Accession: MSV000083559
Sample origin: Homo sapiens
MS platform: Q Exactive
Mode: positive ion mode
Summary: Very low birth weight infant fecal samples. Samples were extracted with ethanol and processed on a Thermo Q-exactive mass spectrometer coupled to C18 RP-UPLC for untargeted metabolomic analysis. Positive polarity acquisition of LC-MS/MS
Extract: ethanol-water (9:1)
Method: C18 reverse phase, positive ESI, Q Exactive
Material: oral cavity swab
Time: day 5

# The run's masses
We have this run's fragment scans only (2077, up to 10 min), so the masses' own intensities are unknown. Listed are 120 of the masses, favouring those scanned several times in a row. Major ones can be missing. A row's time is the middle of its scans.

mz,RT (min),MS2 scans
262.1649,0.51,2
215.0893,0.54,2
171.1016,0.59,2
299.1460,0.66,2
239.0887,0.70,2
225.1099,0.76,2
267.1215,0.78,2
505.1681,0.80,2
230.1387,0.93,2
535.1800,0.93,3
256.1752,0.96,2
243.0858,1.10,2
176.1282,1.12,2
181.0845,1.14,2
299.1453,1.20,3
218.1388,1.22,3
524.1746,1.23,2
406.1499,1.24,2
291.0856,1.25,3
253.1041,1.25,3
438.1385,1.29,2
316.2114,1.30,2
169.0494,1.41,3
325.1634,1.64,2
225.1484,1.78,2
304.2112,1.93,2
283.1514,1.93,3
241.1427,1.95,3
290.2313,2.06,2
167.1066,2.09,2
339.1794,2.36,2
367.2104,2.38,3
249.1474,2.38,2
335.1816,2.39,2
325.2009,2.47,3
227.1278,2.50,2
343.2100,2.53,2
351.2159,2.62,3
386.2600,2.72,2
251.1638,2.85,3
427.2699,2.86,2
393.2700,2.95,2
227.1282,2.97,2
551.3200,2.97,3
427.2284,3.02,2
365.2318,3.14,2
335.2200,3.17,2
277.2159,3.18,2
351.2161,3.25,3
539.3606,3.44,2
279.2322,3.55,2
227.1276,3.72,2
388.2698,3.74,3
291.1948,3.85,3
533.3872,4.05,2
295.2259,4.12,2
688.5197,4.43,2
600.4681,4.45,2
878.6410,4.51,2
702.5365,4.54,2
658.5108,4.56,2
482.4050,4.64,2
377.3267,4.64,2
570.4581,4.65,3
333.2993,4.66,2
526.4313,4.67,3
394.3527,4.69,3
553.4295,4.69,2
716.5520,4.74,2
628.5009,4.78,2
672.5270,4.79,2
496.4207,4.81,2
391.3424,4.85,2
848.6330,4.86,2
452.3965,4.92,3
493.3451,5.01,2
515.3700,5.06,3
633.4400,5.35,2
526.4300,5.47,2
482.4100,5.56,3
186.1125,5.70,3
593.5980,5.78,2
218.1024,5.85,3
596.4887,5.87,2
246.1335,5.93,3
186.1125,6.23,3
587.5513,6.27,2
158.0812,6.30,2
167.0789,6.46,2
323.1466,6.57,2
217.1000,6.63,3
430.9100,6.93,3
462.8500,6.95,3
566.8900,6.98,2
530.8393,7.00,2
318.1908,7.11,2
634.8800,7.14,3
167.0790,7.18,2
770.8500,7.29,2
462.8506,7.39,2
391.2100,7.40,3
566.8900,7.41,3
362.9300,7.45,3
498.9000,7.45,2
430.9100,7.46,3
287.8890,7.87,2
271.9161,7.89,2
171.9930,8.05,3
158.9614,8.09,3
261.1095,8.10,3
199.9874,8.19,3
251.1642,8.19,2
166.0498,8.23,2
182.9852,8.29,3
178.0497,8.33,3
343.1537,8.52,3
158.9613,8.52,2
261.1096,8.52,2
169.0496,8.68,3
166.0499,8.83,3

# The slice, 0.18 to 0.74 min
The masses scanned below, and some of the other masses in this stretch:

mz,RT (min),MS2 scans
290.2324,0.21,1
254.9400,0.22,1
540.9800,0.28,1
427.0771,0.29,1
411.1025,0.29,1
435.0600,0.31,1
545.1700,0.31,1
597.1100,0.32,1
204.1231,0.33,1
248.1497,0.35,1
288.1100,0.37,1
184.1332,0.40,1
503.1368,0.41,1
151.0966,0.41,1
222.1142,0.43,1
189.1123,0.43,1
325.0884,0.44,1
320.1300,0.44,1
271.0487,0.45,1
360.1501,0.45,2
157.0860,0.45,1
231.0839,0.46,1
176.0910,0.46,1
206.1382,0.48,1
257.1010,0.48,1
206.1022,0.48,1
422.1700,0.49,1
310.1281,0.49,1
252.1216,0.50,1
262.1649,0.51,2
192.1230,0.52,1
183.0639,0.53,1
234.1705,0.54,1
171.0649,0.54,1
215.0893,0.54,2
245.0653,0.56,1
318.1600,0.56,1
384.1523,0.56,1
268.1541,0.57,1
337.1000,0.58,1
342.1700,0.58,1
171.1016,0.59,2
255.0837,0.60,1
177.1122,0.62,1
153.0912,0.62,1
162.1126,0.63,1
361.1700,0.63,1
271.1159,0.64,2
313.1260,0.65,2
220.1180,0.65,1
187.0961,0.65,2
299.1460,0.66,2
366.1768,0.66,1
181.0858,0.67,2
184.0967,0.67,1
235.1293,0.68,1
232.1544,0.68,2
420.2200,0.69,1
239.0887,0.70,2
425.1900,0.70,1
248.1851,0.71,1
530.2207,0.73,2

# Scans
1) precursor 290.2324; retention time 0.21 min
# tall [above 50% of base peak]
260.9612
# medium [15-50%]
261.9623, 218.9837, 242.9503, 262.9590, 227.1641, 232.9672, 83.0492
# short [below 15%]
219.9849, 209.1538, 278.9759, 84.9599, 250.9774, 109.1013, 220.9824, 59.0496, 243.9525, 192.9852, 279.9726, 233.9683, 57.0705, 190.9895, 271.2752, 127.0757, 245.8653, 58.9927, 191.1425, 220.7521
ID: Low-mass fragments fit 83.0492 C5H7O+, 59.0496 C3H7O+.

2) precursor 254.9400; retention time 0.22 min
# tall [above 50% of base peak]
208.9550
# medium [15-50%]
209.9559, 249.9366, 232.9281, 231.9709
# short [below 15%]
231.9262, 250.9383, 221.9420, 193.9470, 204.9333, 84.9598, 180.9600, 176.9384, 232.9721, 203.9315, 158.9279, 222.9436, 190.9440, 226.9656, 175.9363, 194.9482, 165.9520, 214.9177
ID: Likely inorganic or metal-containing ion.

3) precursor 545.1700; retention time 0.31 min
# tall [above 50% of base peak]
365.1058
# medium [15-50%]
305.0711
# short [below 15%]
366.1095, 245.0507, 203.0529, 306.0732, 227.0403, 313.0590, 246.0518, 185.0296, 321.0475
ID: Best ion formula, uncertain: C18H34NaO17+. Another ion of the same compound would help confirm this.
Peak assignments: 203.0529: C6H12NaO6+; 227.0403: C6H11O9+; 245.0507: C6H13O10+; 305.0711: C8H17O12+; 365.1058: C12H22NaO11+

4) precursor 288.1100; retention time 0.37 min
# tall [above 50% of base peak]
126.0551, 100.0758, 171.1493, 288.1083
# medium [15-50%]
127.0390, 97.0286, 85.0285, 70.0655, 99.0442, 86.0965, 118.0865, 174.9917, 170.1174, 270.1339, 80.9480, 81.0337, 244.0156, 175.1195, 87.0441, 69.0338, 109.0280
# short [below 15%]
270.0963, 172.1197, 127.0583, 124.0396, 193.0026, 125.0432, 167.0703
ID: Tentative formulas, best first: C11H19N3O4P+, score 0.74. Top candidate: [M+H]+ of C11H18N3O4P. Assuming C11H19N3O4P+: fragment formulas: 171.1493 C9H19N2O+, 100.0758 C5H10NO+, 86.0965 C5H12N+, 81.0337 C5H5O+, 70.0655 C4H8N+, 69.0338 C4H5O+.

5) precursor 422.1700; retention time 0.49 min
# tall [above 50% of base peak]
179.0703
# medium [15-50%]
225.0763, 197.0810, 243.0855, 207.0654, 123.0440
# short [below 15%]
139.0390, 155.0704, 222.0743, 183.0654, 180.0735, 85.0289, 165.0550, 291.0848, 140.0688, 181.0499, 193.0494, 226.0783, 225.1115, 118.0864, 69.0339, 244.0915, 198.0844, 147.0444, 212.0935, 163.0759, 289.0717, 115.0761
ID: Low-mass fragments fit 155.0704 C8H11O3+, 139.0390 C7H7O3+, 85.0289 C4H5O2+.

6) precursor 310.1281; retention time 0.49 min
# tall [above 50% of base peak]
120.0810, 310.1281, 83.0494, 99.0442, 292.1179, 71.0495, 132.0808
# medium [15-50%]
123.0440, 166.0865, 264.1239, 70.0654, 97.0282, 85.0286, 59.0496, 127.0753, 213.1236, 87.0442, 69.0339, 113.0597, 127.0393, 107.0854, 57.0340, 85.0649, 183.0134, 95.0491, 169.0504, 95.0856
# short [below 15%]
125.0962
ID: The ion is C15H20NO6+.
Peak assignments: 57.0340: C3H5O+; 59.0496: C3H7O+; 69.0339: C4H5O+; 70.0654: C4H8N+; 71.0495: C4H7O+; 83.0494: C5H7O+; 85.0286: C4H5O2+; 85.0649: C5H9O+; 87.0442: C4H7O2+; 95.0491: C6H7O+; 95.0856: C7H11+; 97.0282: C5H5O2+; 99.0442: C5H7O2+; 107.0854: C8H11+; 113.0597: C6H9O2+; 120.0810: C8H10N+; 123.0440: C7H7O2+; 127.0393: C6H7O3+; 127.0753: C7H11O2+; 132.0808: C9H10N+; 166.0865: C9H12NO2+; 169.0504: C8H9O4+; 264.1239: C14H18NO4+; 292.1179: C15H18NO5+; 310.1281: C15H20NO6+ (precursor)

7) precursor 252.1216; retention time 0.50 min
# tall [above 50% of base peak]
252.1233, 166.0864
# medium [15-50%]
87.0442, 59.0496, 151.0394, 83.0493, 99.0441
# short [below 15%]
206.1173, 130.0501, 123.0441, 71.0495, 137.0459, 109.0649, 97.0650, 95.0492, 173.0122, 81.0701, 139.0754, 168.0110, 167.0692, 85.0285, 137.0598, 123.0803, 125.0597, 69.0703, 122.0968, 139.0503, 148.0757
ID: Best ion formula, uncertain: C13H18NO4+. A better scan would help confirm this.
Peak assignments: 59.0496: C3H7O+; 69.0703: C5H9+; 71.0495: C4H7O+; 81.0701: C6H9+; 83.0493: C5H7O+; 85.0285: C4H5O2+; 87.0442: C4H7O2+; 95.0492: C6H7O+; 97.0650: C6H9O+; 99.0441: C5H7O2+; 109.0649: C7H9O+; 122.0968: C8H12N+; 123.0441: C7H7O2+; 125.0597: C7H9O2+; 130.0501: C5H8NO3+; 137.0598: C8H9O2+; 139.0754: C8H11O2+; 148.0757: C9H10NO+; 151.0394: C8H7O3+; 166.0864: C9H12NO2+; 206.1173: C12H16NO2+; 252.1233: C13H18NO4+ (precursor)

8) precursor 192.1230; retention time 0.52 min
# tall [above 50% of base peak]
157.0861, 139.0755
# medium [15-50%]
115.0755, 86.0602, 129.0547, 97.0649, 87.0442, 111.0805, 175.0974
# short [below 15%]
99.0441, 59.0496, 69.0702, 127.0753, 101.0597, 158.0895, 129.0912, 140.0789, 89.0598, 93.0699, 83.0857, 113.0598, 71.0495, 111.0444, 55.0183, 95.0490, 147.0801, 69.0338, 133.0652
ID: The ion is C8H18NO4+.
Peak assignments: 55.0183: C3H3O+; 59.0496: C3H7O+; 69.0702: C5H9+; 71.0495: C4H7O+; 83.0857: C6H11+; 87.0442: C4H7O2+; 89.0598: C4H9O2+; 93.0699: C7H9+; 97.0649: C6H9O+; 99.0441: C5H7O2+; 101.0597: C5H9O2+; 111.0444: C6H7O2+; 111.0805: C7H11O+; 113.0598: C6H9O2+; 115.0755: C6H11O2+; 127.0753: C7H11O2+; 129.0547: C6H9O3+; 129.0912: C7H13O2+; 139.0755: C8H11O2+; 157.0861: C8H13O3+; 175.0974: C8H15O4+

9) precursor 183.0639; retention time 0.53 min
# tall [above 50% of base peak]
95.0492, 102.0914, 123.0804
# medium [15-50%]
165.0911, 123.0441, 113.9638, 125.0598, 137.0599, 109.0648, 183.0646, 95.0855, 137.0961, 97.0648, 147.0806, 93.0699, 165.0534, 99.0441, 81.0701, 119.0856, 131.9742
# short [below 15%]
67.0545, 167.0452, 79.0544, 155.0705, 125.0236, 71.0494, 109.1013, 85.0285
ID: The ion is C9H11O4+.
Peak assignments: 67.0545: C5H7+; 71.0494: C4H7O+; 79.0544: C6H7+; 81.0701: C6H9+; 85.0285: C4H5O2+; 93.0699: C7H9+; 95.0492: C6H7O+; 95.0855: C7H11+; 97.0648: C6H9O+; 99.0441: C5H7O2+; 109.0648: C7H9O+; 123.0441: C7H7O2+; 125.0236: C6H5O3+; 125.0598: C7H9O2+; 137.0599: C8H9O2+; 155.0705: C8H11O3+; 183.0646: C9H11O4+ (precursor)

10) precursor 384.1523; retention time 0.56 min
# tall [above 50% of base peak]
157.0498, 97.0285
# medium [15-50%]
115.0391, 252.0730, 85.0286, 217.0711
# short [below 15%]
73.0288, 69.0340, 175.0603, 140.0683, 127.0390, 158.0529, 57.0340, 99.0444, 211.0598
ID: Ion C14H26NO11+, likely [M+NH4]+ of C14H22O11; structure open. Class: Organooxygen compounds.
Peak assignments: 57.0340: C3H5O+; 69.0340: C4H5O+; 73.0288: C3H5O2+; 85.0286: C4H5O2+; 97.0285: C5H5O2+; 115.0391: C5H7O3+; 127.0390: C6H7O3+; 157.0498: C7H9O4+; 175.0603: C7H11O5+; 217.0711: C9H13O6+

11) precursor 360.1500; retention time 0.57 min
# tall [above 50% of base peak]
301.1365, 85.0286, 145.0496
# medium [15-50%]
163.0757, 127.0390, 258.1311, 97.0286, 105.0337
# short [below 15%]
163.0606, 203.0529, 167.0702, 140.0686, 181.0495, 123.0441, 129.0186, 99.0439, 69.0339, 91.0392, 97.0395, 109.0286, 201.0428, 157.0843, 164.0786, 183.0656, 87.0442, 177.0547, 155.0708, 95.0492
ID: The ion is C12H26NO11+.
Peak assignments: 69.0339: C4H5O+; 85.0286: C4H5O2+; 91.0392: C3H7O3+; 97.0286: C5H5O2+; 99.0439: C5H7O2+; 105.0337: C7H5O+; 109.0286: C6H5O2+; 123.0441: C7H7O2+; 127.0390: C6H7O3+; 129.0186: C5H5O4+; 145.0496: C6H9O4+; 163.0606: C6H11O5+; 163.0757: C10H11O2+; 167.0702: C9H11O3+; 181.0495: C9H9O4+

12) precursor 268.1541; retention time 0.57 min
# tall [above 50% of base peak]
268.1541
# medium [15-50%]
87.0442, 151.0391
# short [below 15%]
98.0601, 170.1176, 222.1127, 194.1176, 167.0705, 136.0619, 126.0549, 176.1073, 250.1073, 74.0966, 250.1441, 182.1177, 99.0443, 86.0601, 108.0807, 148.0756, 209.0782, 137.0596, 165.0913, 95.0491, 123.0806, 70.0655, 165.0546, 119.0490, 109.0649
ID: The ion is C14H22NO4+.
Peak assignments: 70.0655: C4H8N+; 74.0966: C4H12N+; 86.0601: C4H8NO+; 87.0442: C4H7O2+; 95.0491: C6H7O+; 98.0601: C5H8NO+; 99.0443: C5H7O2+; 108.0807: C7H10N+; 109.0649: C7H9O+; 119.0490: C8H7O+; 126.0549: C6H8NO2+; 137.0596: C8H9O2+; 148.0756: C9H10NO+; 151.0391: C8H7O3+; 165.0546: C9H9O3+; 165.0913: C10H13O2+; 167.0705: C9H11O3+; 170.1176: C9H16NO2+; 176.1073: C11H14NO+; 182.1177: C10H16NO2+; 194.1176: C11H16NO2+; 222.1127: C12H16NO3+; 250.1441: C14H20NO3+; 268.1541: C14H22NO4+ (precursor)

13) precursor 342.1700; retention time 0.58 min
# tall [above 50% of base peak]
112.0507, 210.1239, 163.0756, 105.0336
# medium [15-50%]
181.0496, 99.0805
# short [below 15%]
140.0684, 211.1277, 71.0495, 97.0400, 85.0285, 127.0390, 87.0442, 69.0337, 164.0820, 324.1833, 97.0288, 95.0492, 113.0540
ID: Best ion formula, uncertain: C20H24NO4+.
Peak assignments: 69.0337: C4H5O+; 71.0495: C4H7O+; 85.0285: C4H5O2+; 87.0442: C4H7O2+; 99.0805: C6H11O+; 105.0336: C7H5O+; 127.0390: C6H7O3+; 163.0756: C10H11O2+; 181.0496: C9H9O4+; 210.1239: C12H18O3+•

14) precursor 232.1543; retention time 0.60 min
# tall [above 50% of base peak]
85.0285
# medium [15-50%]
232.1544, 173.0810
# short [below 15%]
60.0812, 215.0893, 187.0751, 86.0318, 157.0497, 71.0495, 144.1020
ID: CAR 4:0, C11H21NO4, [M+H]+ (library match). Branching and the place of the chain on the backbone are not determined. Compound class: acylcarnitine.
Peak assignments: 60.0812: C3H10N+; 71.0495: C4H7O+; 85.0285: C4H5O2+; 144.1020: C7H14NO2+; 173.0810: C8H13O4+; 232.1544: C11H22NO4+ (precursor)

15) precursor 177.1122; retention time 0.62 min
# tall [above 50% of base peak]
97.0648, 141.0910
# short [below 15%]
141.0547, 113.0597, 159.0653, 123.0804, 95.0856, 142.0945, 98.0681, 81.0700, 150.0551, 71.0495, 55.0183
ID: Ion C8H17O4+, likely [M+H]+ of C8H16O4; structure open.
Peak assignments: 81.0700: C6H9+; 95.0856: C7H11+; 97.0648: C6H9O+; 113.0597: C6H9O2+; 141.0910: C8H13O2+

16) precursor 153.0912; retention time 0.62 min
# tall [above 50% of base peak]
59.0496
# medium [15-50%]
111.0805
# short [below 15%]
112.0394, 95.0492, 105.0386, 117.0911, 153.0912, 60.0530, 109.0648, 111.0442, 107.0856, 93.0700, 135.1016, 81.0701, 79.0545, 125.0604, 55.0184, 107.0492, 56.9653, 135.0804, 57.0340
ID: The ion is C9H13O2+.
Peak assignments: 59.0496: C3H7O+; 95.0492: C6H7O+; 109.0648: C7H9O+; 111.0805: C7H11O+; 153.0912: C9H13O2+ (precursor)

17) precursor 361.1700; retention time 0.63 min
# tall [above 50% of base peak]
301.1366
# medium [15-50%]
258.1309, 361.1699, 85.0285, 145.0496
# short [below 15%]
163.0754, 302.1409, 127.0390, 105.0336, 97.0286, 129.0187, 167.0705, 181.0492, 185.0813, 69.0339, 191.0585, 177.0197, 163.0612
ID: Low-mass fragments fit 129.0187 C5H5O4+, 127.0390 C6H7O3+, 97.0286 C5H5O2+, 85.0285 C4H5O2+.

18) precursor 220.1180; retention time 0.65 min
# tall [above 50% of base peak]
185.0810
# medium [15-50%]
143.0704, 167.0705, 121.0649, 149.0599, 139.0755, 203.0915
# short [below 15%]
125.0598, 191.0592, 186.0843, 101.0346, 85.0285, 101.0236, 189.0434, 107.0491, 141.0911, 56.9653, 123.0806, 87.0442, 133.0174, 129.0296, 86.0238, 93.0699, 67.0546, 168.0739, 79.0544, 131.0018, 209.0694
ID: Ion C9H18NO5+, likely [M+NH4]+ of C9H14O5; structure open.
Peak assignments: 67.0546: C5H7+; 85.0285: C4H5O2+; 87.0442: C4H7O2+; 93.0699: C7H9+; 101.0236: C4H5O3+; 107.0491: C7H7O+; 121.0649: C8H9O+; 125.0598: C7H9O2+; 139.0755: C8H11O2+; 141.0911: C8H13O2+; 143.0704: C7H11O3+; 149.0599: C9H9O2+; 167.0705: C9H11O3+; 185.0810: C9H13O4+; 203.0915: C9H15O5+
Possible structures for C9H14O5 [M+NH4]+ (probability): 3-hydroxy-4-(6-oxooxan-2-yl)butanoic acid, O=C(O)CC(O)CC1CCCC(=O)O1: 0.04; 4-oxononanedioic acid, O=C(O)CCCCC(=O)CCC(=O)O: 0.04; O=C(O)CCC1CCC(CC(=O)O)O1 (in silico): 0.03; none of these: 0.89

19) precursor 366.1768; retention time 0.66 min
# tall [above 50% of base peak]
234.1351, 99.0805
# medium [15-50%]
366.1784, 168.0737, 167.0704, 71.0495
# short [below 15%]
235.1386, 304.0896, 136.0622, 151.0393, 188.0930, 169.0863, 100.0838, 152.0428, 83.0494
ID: Precursor loses C5H8O4 to 234.1351. Low-mass fragments fit 99.0805 C6H11O+, 71.0495 C4H7O+.

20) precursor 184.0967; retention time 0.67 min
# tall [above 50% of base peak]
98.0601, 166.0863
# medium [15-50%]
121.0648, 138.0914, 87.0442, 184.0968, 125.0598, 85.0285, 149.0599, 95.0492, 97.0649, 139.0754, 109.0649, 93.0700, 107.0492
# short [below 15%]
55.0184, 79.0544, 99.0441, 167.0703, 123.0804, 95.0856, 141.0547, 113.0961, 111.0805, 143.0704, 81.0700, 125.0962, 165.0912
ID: The ion is C9H14NO3+.
Peak assignments: 55.0184: C3H3O+; 79.0544: C6H7+; 81.0700: C6H9+; 85.0285: C4H5O2+; 87.0442: C4H7O2+; 93.0700: C7H9+; 95.0492: C6H7O+; 95.0856: C7H11+; 97.0649: C6H9O+; 98.0601: C5H8NO+; 99.0441: C5H7O2+; 107.0492: C7H7O+; 109.0649: C7H9O+; 111.0805: C7H11O+; 113.0961: C7H13O+; 121.0648: C8H9O+; 125.0598: C7H9O2+; 138.0914: C8H12NO+; 139.0754: C8H11O2+; 141.0547: C7H9O3+; 143.0704: C7H11O3+; 149.0599: C9H9O2+; 166.0863: C9H12NO2+; 167.0703: C9H11O3+; 184.0968: C9H14NO3+ (precursor)

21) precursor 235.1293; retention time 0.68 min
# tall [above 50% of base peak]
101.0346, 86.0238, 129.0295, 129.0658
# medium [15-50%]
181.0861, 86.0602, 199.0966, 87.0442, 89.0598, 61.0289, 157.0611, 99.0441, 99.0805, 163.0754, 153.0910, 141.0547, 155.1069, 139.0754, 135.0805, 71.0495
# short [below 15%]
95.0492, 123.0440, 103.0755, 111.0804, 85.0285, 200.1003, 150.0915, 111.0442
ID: Low-mass fragments fit 155.1069 C9H15O2+, 141.0547 C7H9O3+, 129.0658 C5H9N2O2+, 111.0442 C6H7O2+, 103.0755 C5H11O2+, 101.0346 C3H5N2O2+, 99.0805 C6H11O+, 99.0441 C5H7O2+, 95.0492 C6H7O+, 89.0598 C4H9O2+, 87.0442 C4H7O2+, 86.0602 C4H8NO+, 86.0238 C3H4NO2+, 85.0285 C4H5O2+, 71.0495 C4H7O+, 61.0289 C2H5O2+.

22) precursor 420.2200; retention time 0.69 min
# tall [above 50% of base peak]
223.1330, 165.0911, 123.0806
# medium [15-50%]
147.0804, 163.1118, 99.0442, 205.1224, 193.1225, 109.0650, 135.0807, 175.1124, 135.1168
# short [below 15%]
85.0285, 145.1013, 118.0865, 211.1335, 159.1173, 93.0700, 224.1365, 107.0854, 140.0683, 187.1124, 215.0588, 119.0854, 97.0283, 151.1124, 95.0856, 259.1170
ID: Ion C19H34NO9+, likely [M+NH4]+ of C19H30O9; structure open.
Peak assignments: 85.0285: C4H5O2+; 93.0700: C7H9+; 95.0856: C7H11+; 97.0283: C5H5O2+; 99.0442: C5H7O2+; 107.0854: C8H11+; 109.0650: C7H9O+; 119.0854: C9H11+; 135.1168: C10H15+; 145.1013: C11H13+; 147.0804: C10H11O+; 151.1124: C10H15O+; 159.1173: C12H15+; 163.1118: C11H15O+; 165.0911: C10H13O2+; 175.1124: C12H15O+; 187.1124: C13H15O+; 193.1225: C12H17O2+; 205.1224: C13H17O2+; 211.1335: C12H19O3+; 223.1330: C13H19O3+; 259.1170: C12H19O6+

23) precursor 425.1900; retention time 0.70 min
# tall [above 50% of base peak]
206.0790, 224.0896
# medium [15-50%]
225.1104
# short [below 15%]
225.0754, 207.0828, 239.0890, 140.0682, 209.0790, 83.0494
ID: Tentatively 4-(4-oxopentanoylamino)butanoic acid, CC(=O)CCC(=O)NCCCC(=O)O (C9H15NO4, [2M+Na]+). Another ion of the same compound would help confirm this.
Peak assignments: 140.0682: C5H11NNaO2+; 206.0790: C9H13NNaO3+; 224.0896: C9H15NNaO4+; 225.0754: C11H13O5+; 225.1104: C10H18NaO4+; 239.0890: C10H16NaO5+

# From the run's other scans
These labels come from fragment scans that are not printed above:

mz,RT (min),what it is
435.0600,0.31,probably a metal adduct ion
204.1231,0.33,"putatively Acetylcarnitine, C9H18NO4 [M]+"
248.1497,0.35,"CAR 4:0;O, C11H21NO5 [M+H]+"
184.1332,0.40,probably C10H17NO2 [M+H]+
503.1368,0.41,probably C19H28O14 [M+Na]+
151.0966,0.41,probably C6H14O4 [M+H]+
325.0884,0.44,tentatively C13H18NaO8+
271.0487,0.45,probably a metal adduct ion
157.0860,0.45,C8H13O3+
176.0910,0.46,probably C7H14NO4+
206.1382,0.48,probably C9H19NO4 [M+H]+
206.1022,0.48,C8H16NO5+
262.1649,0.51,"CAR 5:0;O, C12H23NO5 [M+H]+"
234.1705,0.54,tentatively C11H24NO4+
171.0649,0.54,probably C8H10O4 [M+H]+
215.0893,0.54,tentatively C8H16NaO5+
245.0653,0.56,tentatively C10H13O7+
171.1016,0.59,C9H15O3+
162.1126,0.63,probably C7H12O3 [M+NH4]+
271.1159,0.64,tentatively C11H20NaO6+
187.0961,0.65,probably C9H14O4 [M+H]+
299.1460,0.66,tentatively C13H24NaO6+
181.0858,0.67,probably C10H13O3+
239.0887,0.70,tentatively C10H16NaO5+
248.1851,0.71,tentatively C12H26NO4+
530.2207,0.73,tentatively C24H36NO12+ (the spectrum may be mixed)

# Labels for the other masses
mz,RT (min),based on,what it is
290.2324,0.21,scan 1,not assigned
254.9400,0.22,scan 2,probably an inorganic or metal-containing ion
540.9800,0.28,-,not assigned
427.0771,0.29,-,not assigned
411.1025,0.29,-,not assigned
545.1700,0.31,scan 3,tentatively C18H34NaO17+
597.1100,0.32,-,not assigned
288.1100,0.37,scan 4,not assigned
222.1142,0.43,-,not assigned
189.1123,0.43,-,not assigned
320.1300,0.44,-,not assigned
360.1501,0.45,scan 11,C12H26NO11+
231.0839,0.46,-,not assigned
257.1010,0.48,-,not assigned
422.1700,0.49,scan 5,not assigned
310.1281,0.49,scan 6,C15H20NO6+
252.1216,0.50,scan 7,tentatively C13H18NO4+
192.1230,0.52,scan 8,C8H18NO4+
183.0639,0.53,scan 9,C9H11O4+
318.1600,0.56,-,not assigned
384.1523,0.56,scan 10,probably C14H22O11 [M+NH4]+
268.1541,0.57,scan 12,C14H22NO4+
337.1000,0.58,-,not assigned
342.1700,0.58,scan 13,tentatively C20H24NO4+
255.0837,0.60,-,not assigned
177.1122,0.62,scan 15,probably C8H16O4 [M+H]+
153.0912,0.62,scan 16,C9H13O2+
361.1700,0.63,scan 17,not assigned
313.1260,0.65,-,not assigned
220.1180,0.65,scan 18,probably C9H14O5 [M+NH4]+
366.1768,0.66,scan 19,not assigned
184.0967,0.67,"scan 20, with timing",probably [M+H-H2O]+ of the molecule that gives 425.1900 (tentatively 4-(4-oxopentanoylamino)butanoic acid)
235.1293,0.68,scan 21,not assigned
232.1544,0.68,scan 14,"putatively CAR 4:0, C11H21NO4 [M+H]+"
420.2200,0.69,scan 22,probably C19H30O9 [M+NH4]+
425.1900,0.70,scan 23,"tentatively 4-(4-oxopentanoylamino)butanoic acid, C9H15NO4 [2M+Na]+"

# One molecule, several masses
- At 0.70 min, 2 masses probably come from one molecule, tentatively 4-(4-oxopentanoylamino)butanoic acid (C9H15NO4): 425.1900 [2M+Na]+ and 184.0967 [M+H-H2O]+.